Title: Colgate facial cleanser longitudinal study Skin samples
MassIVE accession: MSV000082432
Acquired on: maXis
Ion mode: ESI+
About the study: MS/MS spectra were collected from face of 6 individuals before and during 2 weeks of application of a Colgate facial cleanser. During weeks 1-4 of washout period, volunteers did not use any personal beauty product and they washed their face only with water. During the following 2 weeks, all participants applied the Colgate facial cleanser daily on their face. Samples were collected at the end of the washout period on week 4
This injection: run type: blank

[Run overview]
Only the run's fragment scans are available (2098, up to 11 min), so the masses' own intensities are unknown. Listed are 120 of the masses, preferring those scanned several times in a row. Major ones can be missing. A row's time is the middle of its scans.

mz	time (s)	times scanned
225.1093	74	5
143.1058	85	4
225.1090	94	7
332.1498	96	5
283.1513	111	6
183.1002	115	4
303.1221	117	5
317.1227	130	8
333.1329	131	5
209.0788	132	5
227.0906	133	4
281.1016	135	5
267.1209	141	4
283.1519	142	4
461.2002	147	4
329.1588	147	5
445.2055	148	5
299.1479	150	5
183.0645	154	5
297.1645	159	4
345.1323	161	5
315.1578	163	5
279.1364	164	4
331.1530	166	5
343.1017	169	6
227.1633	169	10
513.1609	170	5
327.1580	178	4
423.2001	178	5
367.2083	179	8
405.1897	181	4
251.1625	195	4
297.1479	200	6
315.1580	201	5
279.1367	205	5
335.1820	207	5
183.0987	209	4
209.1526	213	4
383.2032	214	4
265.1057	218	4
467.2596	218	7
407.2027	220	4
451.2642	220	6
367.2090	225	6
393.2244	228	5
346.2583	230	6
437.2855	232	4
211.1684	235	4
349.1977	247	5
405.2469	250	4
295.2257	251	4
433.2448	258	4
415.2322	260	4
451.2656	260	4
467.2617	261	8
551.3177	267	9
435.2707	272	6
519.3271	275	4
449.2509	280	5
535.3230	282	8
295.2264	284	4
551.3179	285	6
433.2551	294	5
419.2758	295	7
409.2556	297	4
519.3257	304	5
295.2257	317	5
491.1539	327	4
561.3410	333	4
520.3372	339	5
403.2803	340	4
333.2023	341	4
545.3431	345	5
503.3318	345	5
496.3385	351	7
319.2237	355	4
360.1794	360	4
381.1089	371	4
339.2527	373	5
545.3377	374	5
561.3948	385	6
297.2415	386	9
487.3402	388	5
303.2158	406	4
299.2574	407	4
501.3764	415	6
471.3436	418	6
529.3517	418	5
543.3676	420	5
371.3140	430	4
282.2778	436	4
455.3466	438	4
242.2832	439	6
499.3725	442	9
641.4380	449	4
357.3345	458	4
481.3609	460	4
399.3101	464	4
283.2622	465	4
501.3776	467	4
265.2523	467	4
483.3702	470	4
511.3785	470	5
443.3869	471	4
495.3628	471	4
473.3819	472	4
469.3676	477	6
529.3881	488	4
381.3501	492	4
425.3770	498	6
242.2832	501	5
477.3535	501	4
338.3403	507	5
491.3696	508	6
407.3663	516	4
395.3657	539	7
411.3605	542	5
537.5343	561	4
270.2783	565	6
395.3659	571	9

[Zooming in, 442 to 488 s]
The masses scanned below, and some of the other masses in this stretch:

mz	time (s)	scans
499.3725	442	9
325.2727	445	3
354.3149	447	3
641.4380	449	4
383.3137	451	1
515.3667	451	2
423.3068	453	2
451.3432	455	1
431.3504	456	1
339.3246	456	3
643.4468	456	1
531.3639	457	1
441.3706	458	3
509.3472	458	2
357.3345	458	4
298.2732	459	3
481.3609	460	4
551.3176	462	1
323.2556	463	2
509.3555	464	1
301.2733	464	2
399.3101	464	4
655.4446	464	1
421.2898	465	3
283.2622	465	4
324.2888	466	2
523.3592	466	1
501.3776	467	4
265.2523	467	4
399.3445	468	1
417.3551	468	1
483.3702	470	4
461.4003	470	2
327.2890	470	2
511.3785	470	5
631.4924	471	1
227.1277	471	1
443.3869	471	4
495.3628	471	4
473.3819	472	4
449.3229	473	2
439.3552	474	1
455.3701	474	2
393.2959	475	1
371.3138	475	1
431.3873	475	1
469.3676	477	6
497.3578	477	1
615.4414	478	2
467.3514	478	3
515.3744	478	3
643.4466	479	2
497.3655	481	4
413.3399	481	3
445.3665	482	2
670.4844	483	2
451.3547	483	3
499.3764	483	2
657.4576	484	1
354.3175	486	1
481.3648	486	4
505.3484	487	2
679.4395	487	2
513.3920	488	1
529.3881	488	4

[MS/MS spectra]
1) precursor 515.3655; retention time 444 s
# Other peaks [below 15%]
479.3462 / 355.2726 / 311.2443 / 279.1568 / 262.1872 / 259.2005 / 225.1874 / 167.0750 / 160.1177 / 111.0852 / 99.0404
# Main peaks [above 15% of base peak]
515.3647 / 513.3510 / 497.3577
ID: Mass differences fit H2O to 497.3577, 2 H2O to 479.3462. No confident formula. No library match.

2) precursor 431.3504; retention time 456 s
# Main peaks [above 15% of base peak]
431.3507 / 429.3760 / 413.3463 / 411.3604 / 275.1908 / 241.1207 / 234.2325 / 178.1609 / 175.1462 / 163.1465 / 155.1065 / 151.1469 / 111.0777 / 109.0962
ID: Ion formula probably C28H47O3+. Some main peaks are unassigned, so the spectrum may be mixed.

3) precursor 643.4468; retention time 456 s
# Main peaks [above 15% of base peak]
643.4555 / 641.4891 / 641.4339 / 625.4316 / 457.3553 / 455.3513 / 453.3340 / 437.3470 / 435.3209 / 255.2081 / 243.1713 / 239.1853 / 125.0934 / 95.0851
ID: Fragments with one fitting formula: 95.0851 C7H11+. No confident formula. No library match.

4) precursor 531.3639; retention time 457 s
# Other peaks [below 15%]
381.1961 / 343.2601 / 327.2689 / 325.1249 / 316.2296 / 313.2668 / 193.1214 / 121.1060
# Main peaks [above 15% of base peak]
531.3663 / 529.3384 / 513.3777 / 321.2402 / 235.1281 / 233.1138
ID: Ion formula probably C30H52NaO6+.

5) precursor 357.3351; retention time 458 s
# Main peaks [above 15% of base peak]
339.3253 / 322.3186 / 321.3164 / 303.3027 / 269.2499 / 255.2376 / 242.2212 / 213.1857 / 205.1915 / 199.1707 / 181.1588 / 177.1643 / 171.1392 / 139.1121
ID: C22H45O3+; most likely C22H44O3 as [M+H]+. No structure assigned. Estimated probability 0.91. Class: Fatty Acyls. A better scan would help confirm this.
Ranked candidates for C22H44O3 [M+H]+:
9-hydroxydocosanoic acid, CCCCCCCCCCCCCC(O)CCCCCCCC(=O)O, p=0.13
14-hydroxydocosanoic acid, CCCCCCCCC(O)CCCCCCCCCCCCC(=O)O, p=0.04
11-hydroxydocosanoic acid, CCCCCCCCCCCC(O)CCCCCCCCCC(=O)O, p=0.03
12-hydroxydocosanoic acid, CCCCCCCCCCC(O)CCCCCCCCCCC(=O)O (in silico), p=0.03
not listed, p=0.77
Peak assignments:
139.1121: C9H15O+
177.1643: C13H21+
181.1588: C12H21O+
213.1857: C13H25O2+ (loss of C9H20O)
303.3027: C22H39+ (loss of 3 H2O)
321.3164: C22H41O+ (loss of 2 H2O)
339.3253: C22H43O2+ (loss of H2O)

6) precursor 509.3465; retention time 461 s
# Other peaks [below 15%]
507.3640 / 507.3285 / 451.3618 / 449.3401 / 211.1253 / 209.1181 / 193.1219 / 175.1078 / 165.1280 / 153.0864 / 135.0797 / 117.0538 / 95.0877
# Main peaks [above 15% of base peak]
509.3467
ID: Fragments with one fitting formula: 165.1280 C11H17O+, 117.0538 C5H9O3+. No confident formula. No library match.

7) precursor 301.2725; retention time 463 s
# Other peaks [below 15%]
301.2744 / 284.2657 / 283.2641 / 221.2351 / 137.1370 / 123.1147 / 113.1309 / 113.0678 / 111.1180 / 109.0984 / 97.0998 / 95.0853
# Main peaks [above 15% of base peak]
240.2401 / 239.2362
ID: Ion formula probably C18H37O3+. A better scan would help confirm this. Estimated probability 0.85.
Ranked candidates for C18H36O3 [M+H]+:
2-hydroxyoctadecanoate, CCCCCCCCCCCCCCCCC(O)C(=O)O, p=0.07
4-[2-(2-hydroxyethoxy)ethyl]-2,2-dimethyldodecan-3-one, CCCCCCCCC(CCOCCO)C(=O)C(C)(C)C, p=0.03
not listed, p=0.90
Peak assignments:
95.0853: C7H11+
97.0998: C7H13+
239.2362: C16H31O+ (loss of C2H6O2)
301.2744: C18H37O3+ precursor

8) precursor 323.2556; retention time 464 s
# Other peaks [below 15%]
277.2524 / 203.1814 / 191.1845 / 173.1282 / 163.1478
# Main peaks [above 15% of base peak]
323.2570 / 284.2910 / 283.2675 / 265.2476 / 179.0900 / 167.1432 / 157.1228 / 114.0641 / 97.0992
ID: Ion formula probably C20H35O3+. A better scan would help confirm this.

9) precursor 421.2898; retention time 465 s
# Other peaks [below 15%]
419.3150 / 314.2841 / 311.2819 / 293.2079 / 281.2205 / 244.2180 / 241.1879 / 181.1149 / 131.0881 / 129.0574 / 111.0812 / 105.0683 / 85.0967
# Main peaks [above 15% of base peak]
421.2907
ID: Composition C23H42NaO5+; not identified further. Another ion of the same compound would help confirm this.

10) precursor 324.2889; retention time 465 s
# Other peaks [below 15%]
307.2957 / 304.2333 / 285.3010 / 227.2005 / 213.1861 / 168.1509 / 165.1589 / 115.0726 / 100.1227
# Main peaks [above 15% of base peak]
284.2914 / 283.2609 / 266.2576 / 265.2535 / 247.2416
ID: Composition C20H38NO2+; not identified further. A better scan would help confirm this. Estimated probability 0.97.
Peak assignments:
213.1861: C13H25O2+ (loss of C7H13N)
227.2005: C14H27O2+ (loss of C6H11N)
247.2416: C18H31+ (loss of C2H7NO2)
265.2535: C18H33O+ (loss of C2H5NO)
283.2609: C18H35O2+ (loss of C2H3N)

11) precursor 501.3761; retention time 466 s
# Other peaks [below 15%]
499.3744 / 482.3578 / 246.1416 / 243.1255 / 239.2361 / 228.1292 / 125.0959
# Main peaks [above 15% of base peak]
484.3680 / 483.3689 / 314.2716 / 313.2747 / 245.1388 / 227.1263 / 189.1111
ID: Ion formula probably C28H53O7+.
Peak assignments:
125.0959: C8H13O+
189.1111: C9H17O4+
227.1263: C12H19O4+
239.2361: C16H31O+
245.1388: C12H21O5+
313.2747: C19H37O3+ (loss of C9H16O4)
483.3689: C28H51O6+ (loss of H2O)

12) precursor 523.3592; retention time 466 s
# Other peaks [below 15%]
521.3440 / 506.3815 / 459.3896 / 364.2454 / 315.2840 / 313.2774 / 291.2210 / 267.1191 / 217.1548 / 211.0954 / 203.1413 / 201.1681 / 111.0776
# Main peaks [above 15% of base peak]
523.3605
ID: Ion formula probably C28H52NaO7+. A better scan would help confirm this.

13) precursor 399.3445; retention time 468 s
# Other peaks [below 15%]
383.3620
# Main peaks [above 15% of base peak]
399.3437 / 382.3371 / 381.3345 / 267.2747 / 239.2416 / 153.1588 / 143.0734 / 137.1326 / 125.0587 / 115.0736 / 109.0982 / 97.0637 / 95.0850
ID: Ion formula probably C24H47O4+. Estimated probability 0.85. Class: Fatty Acyls.
Peak assignments:
95.0850: C7H11+
97.0637: C6H9O+
125.0587: C7H9O2+
137.1326: C10H17+
381.3345: C24H45O3+ (loss of H2O)
399.3437: C24H47O4+ precursor

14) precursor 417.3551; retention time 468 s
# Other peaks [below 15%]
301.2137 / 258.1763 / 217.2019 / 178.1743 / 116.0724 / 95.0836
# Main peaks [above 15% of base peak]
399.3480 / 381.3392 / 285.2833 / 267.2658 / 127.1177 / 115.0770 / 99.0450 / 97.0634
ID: Ion formula probably C24H49O5+. A better scan would help confirm this.

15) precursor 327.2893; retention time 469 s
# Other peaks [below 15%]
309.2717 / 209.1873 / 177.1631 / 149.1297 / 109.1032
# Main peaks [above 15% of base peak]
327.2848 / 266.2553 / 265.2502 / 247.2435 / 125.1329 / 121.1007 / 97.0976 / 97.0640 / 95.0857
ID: Fragments with one fitting formula: 125.1329 C9H17+, 121.1007 C9H13+, 95.0857 C7H11+. No confident formula. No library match.

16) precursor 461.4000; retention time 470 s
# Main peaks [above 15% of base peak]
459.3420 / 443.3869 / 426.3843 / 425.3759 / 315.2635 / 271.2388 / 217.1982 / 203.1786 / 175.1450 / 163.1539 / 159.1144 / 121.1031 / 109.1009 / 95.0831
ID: Ion formula probably C30H53O3+. Some main peaks are unassigned, so the spectrum may be mixed.

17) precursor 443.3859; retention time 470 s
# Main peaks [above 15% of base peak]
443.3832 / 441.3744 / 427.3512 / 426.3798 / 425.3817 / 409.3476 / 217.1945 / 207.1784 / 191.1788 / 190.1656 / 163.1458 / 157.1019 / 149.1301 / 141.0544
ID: Fragments with one fitting formula: 157.1019 C12H13+. No confident formula. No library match.

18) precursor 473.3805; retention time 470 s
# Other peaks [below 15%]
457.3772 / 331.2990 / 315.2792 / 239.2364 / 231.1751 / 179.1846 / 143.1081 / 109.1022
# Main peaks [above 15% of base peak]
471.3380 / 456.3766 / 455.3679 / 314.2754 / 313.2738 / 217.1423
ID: Ion formula probably C27H53O6+. A better scan would help confirm this. Estimated probability 0.68.
Peak assignments:
109.1022: C8H13+
217.1423: C11H21O4+
231.1751: C16H23O+
239.2364: C16H31O+
313.2738: C19H37O3+ (loss of C8H16O3)

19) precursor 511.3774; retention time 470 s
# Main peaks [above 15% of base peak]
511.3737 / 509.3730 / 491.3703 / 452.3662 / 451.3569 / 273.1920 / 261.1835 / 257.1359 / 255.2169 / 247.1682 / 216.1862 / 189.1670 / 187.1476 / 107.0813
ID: Ion formula probably C33H51O4+. A better scan would help confirm this. Some main peaks are unassigned, so the spectrum may be mixed.

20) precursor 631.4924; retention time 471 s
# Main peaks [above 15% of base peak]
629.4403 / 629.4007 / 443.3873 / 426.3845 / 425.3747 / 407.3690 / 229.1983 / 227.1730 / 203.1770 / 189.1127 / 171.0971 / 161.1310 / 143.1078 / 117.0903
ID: Ion formula probably C39H67O6+. Estimated probability 0.57.
Ranked candidates for C39H66O6 [M+H]+:
CCCCCCOC(=O)CC(=O)OC1CCC2(C)C(CCC3(C)C2CCC2C(C4(C)CCC(C(C)(C)O)O4)CCC23C)C1(C)C, p=0.38
not listed, p=0.62
Peak assignments:
117.0903: C6H13O2+
161.1310: C12H17+
189.1127: C9H17O4+
407.3690: C30H47+
425.3747: C30H49O+
443.3873: C30H51O2+ (loss of C9H16O4)

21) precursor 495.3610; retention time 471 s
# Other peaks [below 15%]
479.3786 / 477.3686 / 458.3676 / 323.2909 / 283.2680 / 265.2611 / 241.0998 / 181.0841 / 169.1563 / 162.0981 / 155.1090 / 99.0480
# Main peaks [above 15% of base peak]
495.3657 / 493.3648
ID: Composition C27H52NaO6+; not identified further. Another ion of the same compound would help confirm this.

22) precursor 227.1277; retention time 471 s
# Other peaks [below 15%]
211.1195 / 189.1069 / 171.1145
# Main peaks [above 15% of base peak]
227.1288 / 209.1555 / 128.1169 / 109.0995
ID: Ion formula probably C12H19O4+. May be an in-source fragment.

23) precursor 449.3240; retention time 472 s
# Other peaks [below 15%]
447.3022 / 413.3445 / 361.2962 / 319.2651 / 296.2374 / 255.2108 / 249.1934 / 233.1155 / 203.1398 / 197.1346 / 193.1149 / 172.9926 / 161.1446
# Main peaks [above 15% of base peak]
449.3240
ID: Ion formula probably C27H45O5+. A better scan would help confirm this.

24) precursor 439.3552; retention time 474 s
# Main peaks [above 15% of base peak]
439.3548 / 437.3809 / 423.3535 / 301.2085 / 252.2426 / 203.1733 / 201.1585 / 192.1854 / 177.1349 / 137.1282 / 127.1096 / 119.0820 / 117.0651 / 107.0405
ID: Ion formula probably C30H47O2+. A better scan would help confirm this. Some main peaks are unassigned, so the spectrum may be mixed.

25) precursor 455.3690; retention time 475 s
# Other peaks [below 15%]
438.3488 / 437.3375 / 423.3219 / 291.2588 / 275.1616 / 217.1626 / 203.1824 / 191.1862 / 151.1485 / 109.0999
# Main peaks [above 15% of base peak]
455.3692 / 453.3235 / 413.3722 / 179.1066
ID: Ion formula probably C27H51O5+. Another ion of the same compound would help confirm this.

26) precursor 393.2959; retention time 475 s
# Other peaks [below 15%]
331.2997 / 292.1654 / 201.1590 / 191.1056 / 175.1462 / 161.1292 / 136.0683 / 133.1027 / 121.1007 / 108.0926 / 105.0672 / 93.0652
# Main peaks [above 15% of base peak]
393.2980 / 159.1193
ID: Ion formula probably C24H41O4+. A better scan would help confirm this.

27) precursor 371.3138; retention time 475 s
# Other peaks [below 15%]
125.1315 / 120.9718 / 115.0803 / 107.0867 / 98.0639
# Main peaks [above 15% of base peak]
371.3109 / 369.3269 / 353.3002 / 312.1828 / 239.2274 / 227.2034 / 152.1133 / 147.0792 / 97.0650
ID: Ion formula probably C22H43O4+.

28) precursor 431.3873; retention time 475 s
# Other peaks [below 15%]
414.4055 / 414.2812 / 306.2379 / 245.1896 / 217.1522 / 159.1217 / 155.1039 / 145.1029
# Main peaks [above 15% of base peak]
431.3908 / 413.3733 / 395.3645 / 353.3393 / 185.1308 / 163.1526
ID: Composition C29H51O2+; not identified further.

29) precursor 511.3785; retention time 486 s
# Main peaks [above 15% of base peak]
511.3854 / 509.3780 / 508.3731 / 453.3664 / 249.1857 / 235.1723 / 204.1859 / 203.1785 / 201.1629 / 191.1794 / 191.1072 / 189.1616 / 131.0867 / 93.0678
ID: Ion formula probably C33H51O4+. Some main peaks are unassigned, so the spectrum may be mixed.

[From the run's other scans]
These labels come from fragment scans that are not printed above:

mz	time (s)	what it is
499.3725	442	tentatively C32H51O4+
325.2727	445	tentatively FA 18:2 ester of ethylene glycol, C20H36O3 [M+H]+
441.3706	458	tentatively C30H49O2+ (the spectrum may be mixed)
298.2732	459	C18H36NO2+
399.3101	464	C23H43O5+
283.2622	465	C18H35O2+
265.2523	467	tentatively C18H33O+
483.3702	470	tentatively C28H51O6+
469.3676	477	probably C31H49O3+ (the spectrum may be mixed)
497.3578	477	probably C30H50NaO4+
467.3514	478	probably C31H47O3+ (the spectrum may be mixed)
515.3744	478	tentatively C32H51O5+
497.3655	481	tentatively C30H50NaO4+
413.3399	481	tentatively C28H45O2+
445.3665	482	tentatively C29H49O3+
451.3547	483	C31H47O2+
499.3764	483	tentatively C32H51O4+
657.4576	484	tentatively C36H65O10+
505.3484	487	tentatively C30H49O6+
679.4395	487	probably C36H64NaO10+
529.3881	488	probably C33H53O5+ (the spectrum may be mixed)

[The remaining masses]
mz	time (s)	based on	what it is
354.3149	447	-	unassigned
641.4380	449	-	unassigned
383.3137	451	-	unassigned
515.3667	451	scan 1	unassigned
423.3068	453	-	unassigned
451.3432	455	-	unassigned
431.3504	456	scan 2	tentatively C28H47O3+ (the spectrum may be mixed)
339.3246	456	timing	probably [M+H-H2O]+ of the molecule that gives 357.3345 (C22H44O3)
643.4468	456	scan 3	unassigned
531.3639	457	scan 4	tentatively C30H52NaO6+
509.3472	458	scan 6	unassigned
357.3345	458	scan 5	probably C22H44O3 [M+H]+
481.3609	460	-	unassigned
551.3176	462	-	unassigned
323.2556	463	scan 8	tentatively C20H35O3+
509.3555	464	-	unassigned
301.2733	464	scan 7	tentatively C18H37O3+
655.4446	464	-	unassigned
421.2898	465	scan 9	probably C23H42NaO5+
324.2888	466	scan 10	probably C20H38NO2+
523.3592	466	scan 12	tentatively C28H52NaO7+
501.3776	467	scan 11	tentatively C28H53O7+
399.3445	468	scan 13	tentatively C24H47O4+
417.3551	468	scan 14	tentatively C24H49O5+
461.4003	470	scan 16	tentatively C30H53O3+ (the spectrum may be mixed)
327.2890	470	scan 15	unassigned
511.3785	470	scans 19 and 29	tentatively C33H51O4+ (the spectrum may be mixed)
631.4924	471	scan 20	tentatively C39H67O6+
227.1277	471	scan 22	tentatively C12H19O4+
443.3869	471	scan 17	unassigned
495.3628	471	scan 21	probably C27H52NaO6+
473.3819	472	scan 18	tentatively C27H53O6+
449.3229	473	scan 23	tentatively C27H45O5+
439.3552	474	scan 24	tentatively C30H47O2+ (the spectrum may be mixed)
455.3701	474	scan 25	tentatively C27H51O5+
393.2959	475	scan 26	tentatively C24H41O4+
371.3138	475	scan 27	tentatively C22H43O4+
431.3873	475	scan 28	probably C29H51O2+
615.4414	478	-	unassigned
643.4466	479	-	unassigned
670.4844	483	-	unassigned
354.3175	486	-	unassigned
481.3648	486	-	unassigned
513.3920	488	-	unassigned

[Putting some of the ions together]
- At 458 s, 2 masses probably come from one molecule, C22H44O3: 357.3345 [M+H]+ and 339.3246 [M+H-H2O]+.